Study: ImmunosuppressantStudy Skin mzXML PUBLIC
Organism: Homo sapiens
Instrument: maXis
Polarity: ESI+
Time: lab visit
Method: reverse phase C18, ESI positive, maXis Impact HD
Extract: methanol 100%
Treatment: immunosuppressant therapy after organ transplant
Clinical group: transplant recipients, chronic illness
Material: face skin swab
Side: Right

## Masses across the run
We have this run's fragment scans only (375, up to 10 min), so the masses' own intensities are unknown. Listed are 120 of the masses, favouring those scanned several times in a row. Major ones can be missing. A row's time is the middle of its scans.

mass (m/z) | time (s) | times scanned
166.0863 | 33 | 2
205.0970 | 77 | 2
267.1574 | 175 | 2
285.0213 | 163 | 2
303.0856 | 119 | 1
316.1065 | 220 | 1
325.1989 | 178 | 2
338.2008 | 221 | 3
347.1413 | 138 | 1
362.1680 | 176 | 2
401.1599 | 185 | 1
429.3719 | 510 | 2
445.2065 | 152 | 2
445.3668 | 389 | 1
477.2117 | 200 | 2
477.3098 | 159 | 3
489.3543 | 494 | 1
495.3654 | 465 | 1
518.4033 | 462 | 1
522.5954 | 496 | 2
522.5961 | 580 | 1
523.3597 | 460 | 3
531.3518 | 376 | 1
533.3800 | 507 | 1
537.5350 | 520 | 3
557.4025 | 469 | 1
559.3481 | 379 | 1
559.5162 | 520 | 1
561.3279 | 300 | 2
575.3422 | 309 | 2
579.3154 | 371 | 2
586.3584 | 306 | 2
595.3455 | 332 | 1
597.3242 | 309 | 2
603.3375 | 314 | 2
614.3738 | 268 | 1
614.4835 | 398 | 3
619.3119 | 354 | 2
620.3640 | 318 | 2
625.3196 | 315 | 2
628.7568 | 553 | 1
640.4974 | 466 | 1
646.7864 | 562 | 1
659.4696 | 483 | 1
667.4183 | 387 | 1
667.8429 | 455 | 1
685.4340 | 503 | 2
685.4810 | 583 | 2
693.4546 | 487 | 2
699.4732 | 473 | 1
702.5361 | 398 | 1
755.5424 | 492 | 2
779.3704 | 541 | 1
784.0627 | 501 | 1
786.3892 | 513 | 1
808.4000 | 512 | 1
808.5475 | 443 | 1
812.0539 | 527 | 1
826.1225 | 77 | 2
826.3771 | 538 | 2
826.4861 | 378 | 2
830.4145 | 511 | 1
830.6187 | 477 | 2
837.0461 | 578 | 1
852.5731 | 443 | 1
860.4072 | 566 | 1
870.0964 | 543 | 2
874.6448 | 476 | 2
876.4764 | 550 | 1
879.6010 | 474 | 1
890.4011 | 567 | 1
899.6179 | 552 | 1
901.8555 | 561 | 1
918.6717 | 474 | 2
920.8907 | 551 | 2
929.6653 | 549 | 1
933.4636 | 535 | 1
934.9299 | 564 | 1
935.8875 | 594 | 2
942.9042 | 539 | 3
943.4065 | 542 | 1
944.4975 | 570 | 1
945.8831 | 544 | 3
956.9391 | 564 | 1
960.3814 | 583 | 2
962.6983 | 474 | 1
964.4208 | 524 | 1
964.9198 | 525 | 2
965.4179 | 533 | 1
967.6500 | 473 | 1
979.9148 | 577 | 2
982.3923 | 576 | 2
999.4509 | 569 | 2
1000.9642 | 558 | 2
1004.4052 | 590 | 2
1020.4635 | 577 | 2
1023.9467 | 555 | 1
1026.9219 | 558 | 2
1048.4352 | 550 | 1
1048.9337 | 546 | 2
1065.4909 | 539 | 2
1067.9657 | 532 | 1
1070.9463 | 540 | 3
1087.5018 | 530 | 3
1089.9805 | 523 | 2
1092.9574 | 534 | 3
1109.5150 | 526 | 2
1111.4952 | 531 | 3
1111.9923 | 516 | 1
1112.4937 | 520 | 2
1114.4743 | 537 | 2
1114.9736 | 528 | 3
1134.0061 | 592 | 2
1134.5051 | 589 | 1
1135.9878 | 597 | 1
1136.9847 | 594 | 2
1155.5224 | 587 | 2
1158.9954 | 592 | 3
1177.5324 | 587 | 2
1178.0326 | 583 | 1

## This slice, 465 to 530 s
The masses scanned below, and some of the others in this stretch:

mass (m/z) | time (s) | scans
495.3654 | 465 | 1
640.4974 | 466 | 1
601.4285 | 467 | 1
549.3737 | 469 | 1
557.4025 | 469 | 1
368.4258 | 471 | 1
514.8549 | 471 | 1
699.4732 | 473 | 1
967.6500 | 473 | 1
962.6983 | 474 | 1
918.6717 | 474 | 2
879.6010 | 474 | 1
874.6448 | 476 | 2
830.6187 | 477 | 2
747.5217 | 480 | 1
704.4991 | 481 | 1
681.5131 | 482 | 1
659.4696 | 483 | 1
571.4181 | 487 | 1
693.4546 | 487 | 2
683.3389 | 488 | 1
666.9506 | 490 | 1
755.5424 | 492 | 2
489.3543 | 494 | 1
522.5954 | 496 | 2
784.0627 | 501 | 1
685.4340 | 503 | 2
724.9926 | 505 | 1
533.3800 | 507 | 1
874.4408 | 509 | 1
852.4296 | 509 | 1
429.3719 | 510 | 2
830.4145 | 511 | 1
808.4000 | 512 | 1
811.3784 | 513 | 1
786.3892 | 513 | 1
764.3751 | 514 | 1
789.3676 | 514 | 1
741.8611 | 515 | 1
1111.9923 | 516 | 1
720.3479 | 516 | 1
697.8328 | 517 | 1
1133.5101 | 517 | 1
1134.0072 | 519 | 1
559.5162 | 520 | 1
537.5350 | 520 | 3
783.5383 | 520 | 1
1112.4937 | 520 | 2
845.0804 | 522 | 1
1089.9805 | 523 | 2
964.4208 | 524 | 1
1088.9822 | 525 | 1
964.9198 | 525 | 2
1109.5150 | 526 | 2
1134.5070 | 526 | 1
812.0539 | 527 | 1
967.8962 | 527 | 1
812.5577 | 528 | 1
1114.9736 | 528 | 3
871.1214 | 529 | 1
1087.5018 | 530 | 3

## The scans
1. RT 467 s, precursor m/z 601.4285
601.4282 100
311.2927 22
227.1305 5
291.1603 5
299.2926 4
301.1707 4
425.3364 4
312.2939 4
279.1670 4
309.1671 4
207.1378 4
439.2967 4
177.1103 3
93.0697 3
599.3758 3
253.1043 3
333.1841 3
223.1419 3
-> Fragments with one fitting formula: 93.0697 C7H9+. No formula scored well. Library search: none.

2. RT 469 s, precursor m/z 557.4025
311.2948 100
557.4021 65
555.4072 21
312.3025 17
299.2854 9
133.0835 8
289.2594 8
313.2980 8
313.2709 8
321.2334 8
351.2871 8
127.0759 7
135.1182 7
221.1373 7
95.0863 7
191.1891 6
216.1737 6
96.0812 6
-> Fragments with one fitting formula: 127.0759 C7H11O2+, 96.0812 C6H10N+, 95.0863 C7H11+. No formula scored well. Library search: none.

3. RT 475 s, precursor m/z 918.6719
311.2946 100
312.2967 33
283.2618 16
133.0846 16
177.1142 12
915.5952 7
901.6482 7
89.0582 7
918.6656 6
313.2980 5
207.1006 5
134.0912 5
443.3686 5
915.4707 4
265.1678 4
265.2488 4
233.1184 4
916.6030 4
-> Tentative composition C46H96NO16+.
Candidates for C46H92O16 [M+NH4]+, with the chance of each: CCCCCCCCCCCCCCCCCC(=O)OCCOCCOCCOCCOCCOCCOCCOCCOCCOCCOCCOCCOCCOCCO: 0.39 | something else: 0.61
Peak formulas, by exact mass: 207.1006 C12H15O3+ | 283.2618 C18H35O2+ | 311.2946 C20H39O2+ | 443.3686 C33H47+ | 901.6482 C46H93O16+ (NH3 lost) | 918.6656 C46H96NO16+ precursor

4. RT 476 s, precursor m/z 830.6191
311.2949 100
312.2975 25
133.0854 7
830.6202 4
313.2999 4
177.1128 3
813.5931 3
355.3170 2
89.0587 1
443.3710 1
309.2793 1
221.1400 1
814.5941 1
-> Likely CCCCCCCCCCCCCCCCCC(=O)OCCOCCOCCOCCOCCOCCOCCOCCOCCOCCOCCOCCO or a close isomer (C42H84O14, [M+NH4]+).
Peak formulas, by exact mass: 311.2949 C20H39O2+ | 830.6202 C42H88NO14+ precursor

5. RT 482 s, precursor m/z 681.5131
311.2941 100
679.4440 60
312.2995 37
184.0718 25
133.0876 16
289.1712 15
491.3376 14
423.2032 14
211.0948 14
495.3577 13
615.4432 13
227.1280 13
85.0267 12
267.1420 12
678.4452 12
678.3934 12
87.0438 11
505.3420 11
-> Tentative composition C36H73O11+. This ion alone may not settle the call.

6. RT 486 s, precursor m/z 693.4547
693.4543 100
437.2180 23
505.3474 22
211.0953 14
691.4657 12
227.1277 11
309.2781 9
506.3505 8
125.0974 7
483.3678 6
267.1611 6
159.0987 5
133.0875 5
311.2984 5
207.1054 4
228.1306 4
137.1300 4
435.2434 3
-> Ion formula C37H66NaO10+; adduct and structure open. This scan alone may not settle the call.

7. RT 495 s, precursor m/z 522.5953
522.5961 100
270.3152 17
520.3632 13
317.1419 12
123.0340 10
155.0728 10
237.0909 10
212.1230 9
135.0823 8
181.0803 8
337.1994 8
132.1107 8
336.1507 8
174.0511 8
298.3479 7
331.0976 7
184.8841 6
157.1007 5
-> Ion formula C36H76N+; adduct and structure open. This scan alone may not settle the call.

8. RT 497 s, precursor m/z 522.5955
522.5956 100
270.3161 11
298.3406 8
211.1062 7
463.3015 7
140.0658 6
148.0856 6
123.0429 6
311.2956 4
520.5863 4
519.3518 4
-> Tentative composition C36H76N+.

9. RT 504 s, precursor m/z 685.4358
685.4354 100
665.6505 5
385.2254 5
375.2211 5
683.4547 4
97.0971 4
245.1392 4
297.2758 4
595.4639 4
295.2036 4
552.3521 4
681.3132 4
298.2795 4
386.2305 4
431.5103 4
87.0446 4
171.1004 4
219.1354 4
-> Ion formula C42H63NaO4P+; adduct and structure open. This ion alone may not settle the call.

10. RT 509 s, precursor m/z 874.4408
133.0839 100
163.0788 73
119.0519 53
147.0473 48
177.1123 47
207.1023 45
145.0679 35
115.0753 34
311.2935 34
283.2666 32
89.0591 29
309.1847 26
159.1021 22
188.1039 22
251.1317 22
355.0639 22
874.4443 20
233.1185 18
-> Fragments with one fitting formula: 159.1021 C8H15O3+, 89.0591 C4H9O2+. No formula scored well. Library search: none.

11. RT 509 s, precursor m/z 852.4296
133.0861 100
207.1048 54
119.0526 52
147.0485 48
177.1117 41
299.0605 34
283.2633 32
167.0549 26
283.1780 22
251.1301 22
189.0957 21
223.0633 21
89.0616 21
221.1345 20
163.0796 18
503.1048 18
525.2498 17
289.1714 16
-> No formula scored well. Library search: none.

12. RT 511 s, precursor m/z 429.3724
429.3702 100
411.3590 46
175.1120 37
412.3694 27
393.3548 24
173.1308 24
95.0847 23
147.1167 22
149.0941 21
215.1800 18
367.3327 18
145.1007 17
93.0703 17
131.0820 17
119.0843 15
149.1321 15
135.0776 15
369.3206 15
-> Ion formula C29H49O2+; adduct and structure open.

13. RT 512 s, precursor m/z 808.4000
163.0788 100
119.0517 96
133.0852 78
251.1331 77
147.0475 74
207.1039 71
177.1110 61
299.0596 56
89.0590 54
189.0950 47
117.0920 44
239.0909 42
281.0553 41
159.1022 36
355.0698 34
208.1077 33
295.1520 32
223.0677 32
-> Fragments with one fitting formula: 159.1022 C8H15O3+, 117.0920 C6H13O2+, 89.0590 C4H9O2+. No formula scored well. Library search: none.

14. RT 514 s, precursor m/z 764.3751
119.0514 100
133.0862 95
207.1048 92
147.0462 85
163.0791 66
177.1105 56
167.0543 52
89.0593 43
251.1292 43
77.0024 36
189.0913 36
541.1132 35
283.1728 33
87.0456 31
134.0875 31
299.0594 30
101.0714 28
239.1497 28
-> Fragments with one fitting formula: 101.0714 C4H9N2O+, 89.0593 C4H9O2+. No formula scored well. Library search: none.

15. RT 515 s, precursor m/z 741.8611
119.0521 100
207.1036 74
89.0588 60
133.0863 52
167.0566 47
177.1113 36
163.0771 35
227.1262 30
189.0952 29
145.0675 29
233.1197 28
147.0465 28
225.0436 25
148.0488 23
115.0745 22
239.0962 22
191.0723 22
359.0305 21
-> Fragments with one fitting formula: 89.0588 C4H9O2+. No formula scored well. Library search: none.

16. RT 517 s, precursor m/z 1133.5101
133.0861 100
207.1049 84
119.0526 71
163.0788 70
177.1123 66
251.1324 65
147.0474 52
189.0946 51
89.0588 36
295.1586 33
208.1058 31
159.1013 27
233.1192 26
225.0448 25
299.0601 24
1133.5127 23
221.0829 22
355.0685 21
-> Fragments with one fitting formula: 89.0588 C4H9O2+. No formula scored well. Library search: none.

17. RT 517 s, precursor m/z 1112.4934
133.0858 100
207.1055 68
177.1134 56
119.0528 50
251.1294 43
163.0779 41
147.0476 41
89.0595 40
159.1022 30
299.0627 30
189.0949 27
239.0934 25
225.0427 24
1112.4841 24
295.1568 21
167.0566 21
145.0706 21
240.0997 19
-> Fragments with one fitting formula: 159.1022 C8H15O3+, 89.0595 C4H9O2+. No formula scored well. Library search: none.

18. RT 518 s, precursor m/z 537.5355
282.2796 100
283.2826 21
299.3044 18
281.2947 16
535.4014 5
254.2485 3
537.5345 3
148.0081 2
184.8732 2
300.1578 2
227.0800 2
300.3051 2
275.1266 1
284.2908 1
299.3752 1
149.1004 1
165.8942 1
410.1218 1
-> Tentative composition C34H69N2O2+. This scan alone may not settle the call.
Candidates for C34H68N2O2 [M+H]+, with the chance of each: N-[2-(hexadecanoylamino)ethyl]hexadecanamide, CCCCCCCCCCCCCCCC(=O)NCCNC(=O)CCCCCCCCCCCCCCC: 0.25 | 2-hexyl-N-[2-(2-hexyldecanoylamino)ethyl]decanamide, CCCCCCCCC(CCCCCC)C(=O)NCCNC(=O)C(CCCCCC)CCCCCCCC: 0.03 | something else: 0.72
Peak formulas, by exact mass: 281.2947 C18H37N2+ | 282.2796 C18H36NO+ | 299.3044 C18H39N2O+ | 537.5345 C34H69N2O2+ precursor

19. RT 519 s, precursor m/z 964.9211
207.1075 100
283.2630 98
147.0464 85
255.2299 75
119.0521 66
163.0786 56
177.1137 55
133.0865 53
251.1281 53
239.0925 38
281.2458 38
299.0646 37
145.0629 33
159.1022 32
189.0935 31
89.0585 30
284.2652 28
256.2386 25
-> Fragments with one fitting formula: 159.1022 C8H15O3+. No formula scored well. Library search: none.

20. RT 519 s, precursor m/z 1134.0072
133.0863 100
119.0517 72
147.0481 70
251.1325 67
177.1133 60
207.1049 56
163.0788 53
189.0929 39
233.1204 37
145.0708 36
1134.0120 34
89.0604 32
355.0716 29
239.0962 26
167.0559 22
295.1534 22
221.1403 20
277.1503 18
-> Fragments with one fitting formula: 89.0604 C4H9O2+. No formula scored well. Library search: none.

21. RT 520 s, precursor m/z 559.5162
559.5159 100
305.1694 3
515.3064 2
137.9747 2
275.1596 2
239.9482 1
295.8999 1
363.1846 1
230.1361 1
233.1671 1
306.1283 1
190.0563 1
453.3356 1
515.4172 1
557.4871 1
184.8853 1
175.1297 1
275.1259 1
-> Ion formula C34H68N2NaO2+; adduct and structure open. This ion alone may not settle the call.

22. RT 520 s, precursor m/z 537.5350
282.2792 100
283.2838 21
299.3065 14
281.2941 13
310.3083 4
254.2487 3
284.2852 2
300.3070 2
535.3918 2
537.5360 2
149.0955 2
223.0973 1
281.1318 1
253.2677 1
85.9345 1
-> [M+H]+ of C34H68N2O2; a weak lead is N-[2-(hexadecanoylamino)ethyl]hexadecanamide, CCCCCCCCCCCCCCCC(=O)NCCNC(=O)CCCCCCCCCCCCCCC or something close to it.
Peak formulas, by exact mass: 281.2941 C18H37N2+ | 282.2792 C18H36NO+ | 299.3065 C18H39N2O+ | 537.5360 C34H69N2O2+ precursor

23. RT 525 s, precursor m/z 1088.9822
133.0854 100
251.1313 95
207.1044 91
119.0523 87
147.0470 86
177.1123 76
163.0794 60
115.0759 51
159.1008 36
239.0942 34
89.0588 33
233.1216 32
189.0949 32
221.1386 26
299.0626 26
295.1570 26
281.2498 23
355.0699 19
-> Fragments with one fitting formula: 115.0759 C6H11O2+, 89.0588 C4H9O2+. No formula scored well. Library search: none.

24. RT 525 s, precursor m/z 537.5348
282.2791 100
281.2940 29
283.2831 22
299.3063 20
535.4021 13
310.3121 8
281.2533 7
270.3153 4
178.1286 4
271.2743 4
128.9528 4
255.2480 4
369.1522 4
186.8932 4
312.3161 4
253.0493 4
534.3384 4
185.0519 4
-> Tentative composition C34H69N2O2+. This scan alone may not settle the call.
Candidates for C34H68N2O2 [M+H]+, with the chance of each: N-[2-(hexadecanoylamino)ethyl]hexadecanamide, CCCCCCCCCCCCCCCC(=O)NCCNC(=O)CCCCCCCCCCCCCCC: 0.25 | 2-hexyl-N-[2-(2-hexyldecanoylamino)ethyl]decanamide, CCCCCCCCC(CCCCCC)C(=O)NCCNC(=O)C(CCCCCC)CCCCCCCC: 0.03 | something else: 0.72
Peak formulas, by exact mass: 270.3153 C18H40N+ | 271.2743 C16H35N2O+ | 281.2940 C18H37N2+ | 282.2791 C18H36NO+ | 299.3063 C18H39N2O+ | 310.3121 C20H40NO+

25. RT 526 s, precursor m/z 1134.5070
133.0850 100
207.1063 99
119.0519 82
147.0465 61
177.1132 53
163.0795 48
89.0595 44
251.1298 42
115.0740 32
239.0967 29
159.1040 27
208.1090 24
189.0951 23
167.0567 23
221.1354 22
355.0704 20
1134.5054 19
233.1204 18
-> Fragments with one fitting formula: 89.0595 C4H9O2+. No formula scored well. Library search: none.

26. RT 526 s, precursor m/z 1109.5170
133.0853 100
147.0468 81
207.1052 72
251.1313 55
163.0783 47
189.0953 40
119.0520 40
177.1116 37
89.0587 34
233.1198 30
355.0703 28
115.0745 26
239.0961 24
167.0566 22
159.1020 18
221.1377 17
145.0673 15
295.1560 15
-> Fragments with one fitting formula: 159.1020 C8H15O3+, 89.0587 C4H9O2+. No formula scored well. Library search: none.

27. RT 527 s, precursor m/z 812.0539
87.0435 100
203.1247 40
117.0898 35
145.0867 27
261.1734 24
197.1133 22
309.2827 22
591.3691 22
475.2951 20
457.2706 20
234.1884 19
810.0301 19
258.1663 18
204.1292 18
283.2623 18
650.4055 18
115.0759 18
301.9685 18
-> Fragments with one fitting formula: 145.0867 C7H13O3+, 115.0759 C6H11O2+, 87.0435 C4H7O2+. No formula scored well. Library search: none.

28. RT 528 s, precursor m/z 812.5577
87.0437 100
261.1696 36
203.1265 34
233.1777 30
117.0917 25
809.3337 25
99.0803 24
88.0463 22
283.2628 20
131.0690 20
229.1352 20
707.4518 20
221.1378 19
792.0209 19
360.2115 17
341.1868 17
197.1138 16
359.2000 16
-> Fragments with one fitting formula: 117.0917 C6H13O2+, 87.0437 C4H7O2+. No formula scored well. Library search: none.

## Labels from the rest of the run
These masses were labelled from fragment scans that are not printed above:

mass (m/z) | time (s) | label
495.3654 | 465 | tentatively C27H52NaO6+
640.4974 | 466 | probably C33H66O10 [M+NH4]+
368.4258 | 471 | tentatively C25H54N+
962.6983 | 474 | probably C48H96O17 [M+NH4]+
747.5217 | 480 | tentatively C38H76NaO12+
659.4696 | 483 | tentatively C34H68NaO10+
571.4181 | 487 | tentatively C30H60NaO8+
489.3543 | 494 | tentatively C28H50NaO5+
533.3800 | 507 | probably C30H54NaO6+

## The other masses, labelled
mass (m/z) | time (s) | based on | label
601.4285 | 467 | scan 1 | no label
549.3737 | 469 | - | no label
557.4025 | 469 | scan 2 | no label
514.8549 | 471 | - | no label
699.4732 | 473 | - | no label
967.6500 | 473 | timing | probably [M+Na]+ of the molecule that gives 962.6983 (C48H96O17)
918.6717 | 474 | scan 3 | tentatively C46H96NO16+
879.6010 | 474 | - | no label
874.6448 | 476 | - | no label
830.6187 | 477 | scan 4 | likely CCCCCCCCCCCCCCCCCC(=O)OCCOCCOCCOCCOCCOCCOCCOCCOCCOCCOCCOCCO or an isomer, C42H84O14 [M+NH4]+, usually a lab contaminant
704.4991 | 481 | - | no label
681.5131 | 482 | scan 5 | tentatively C36H73O11+
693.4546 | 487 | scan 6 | probably C37H66NaO10+
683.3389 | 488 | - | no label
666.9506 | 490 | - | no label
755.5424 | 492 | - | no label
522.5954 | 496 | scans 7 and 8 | probably C36H76N+
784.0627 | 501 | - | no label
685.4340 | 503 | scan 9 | probably C42H63NaO4P+
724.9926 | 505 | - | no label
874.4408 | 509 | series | probably an ethoxylated polymer, in a series with steps of C2H4O
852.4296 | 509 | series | probably an ethoxylated polymer, in a series with steps of C2H4O
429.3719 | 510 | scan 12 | probably C29H49O2+
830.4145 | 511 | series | probably an ethoxylated polymer, in a series with steps of C2H4O
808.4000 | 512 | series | probably an ethoxylated polymer, in a series with steps of C2H4O
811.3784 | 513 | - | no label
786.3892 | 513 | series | probably an ethoxylated polymer, in a series with steps of C2H4O
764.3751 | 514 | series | probably an ethoxylated polymer, in a series with steps of C2H4O
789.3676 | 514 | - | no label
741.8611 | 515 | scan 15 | no label
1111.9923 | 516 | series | probably an ethoxylated polymer, in a series with steps of C2H4O
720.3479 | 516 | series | probably an ethoxylated polymer, in a series with steps of C2H4O
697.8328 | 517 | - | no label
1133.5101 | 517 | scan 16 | no label
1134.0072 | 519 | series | probably an ethoxylated polymer, in a series with steps of C2H4O
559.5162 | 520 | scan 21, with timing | probably [M+Na]+ of the molecule that gives 537.5350 (tentatively N-[2-(hexadecanoylamino)ethyl]hexadecanamide or an isomer), usually a lab contaminant
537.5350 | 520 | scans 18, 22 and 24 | tentatively N-[2-(hexadecanoylamino)ethyl]hexadecanamide or an isomer, C34H68N2O2 [M+H]+, usually a lab contaminant
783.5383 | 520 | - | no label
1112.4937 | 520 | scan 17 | no label
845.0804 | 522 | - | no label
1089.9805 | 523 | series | probably an ethoxylated polymer, in a series with steps of C2H4O
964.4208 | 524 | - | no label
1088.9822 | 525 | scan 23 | no label
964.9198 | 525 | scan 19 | no label
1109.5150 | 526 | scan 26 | no label
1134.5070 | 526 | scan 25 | no label
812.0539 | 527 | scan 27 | no label
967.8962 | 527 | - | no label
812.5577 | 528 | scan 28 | no label
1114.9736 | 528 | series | probably an ethoxylated polymer, in a series with steps of C2H4O
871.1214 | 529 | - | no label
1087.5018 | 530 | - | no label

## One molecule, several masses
- At 474 s, 2 masses probably come from one molecule, C48H96O17: 962.6983 [M+NH4]+ and 967.6500 [M+Na]+.
- At 520 s, 2 masses probably come from one molecule, tentatively N-[2-(hexadecanoylamino)ethyl]hexadecanamide or an isomer (C34H68N2O2), usually a lab contaminant: 537.5350 [M+H]+ and 559.5162 [M+Na]+.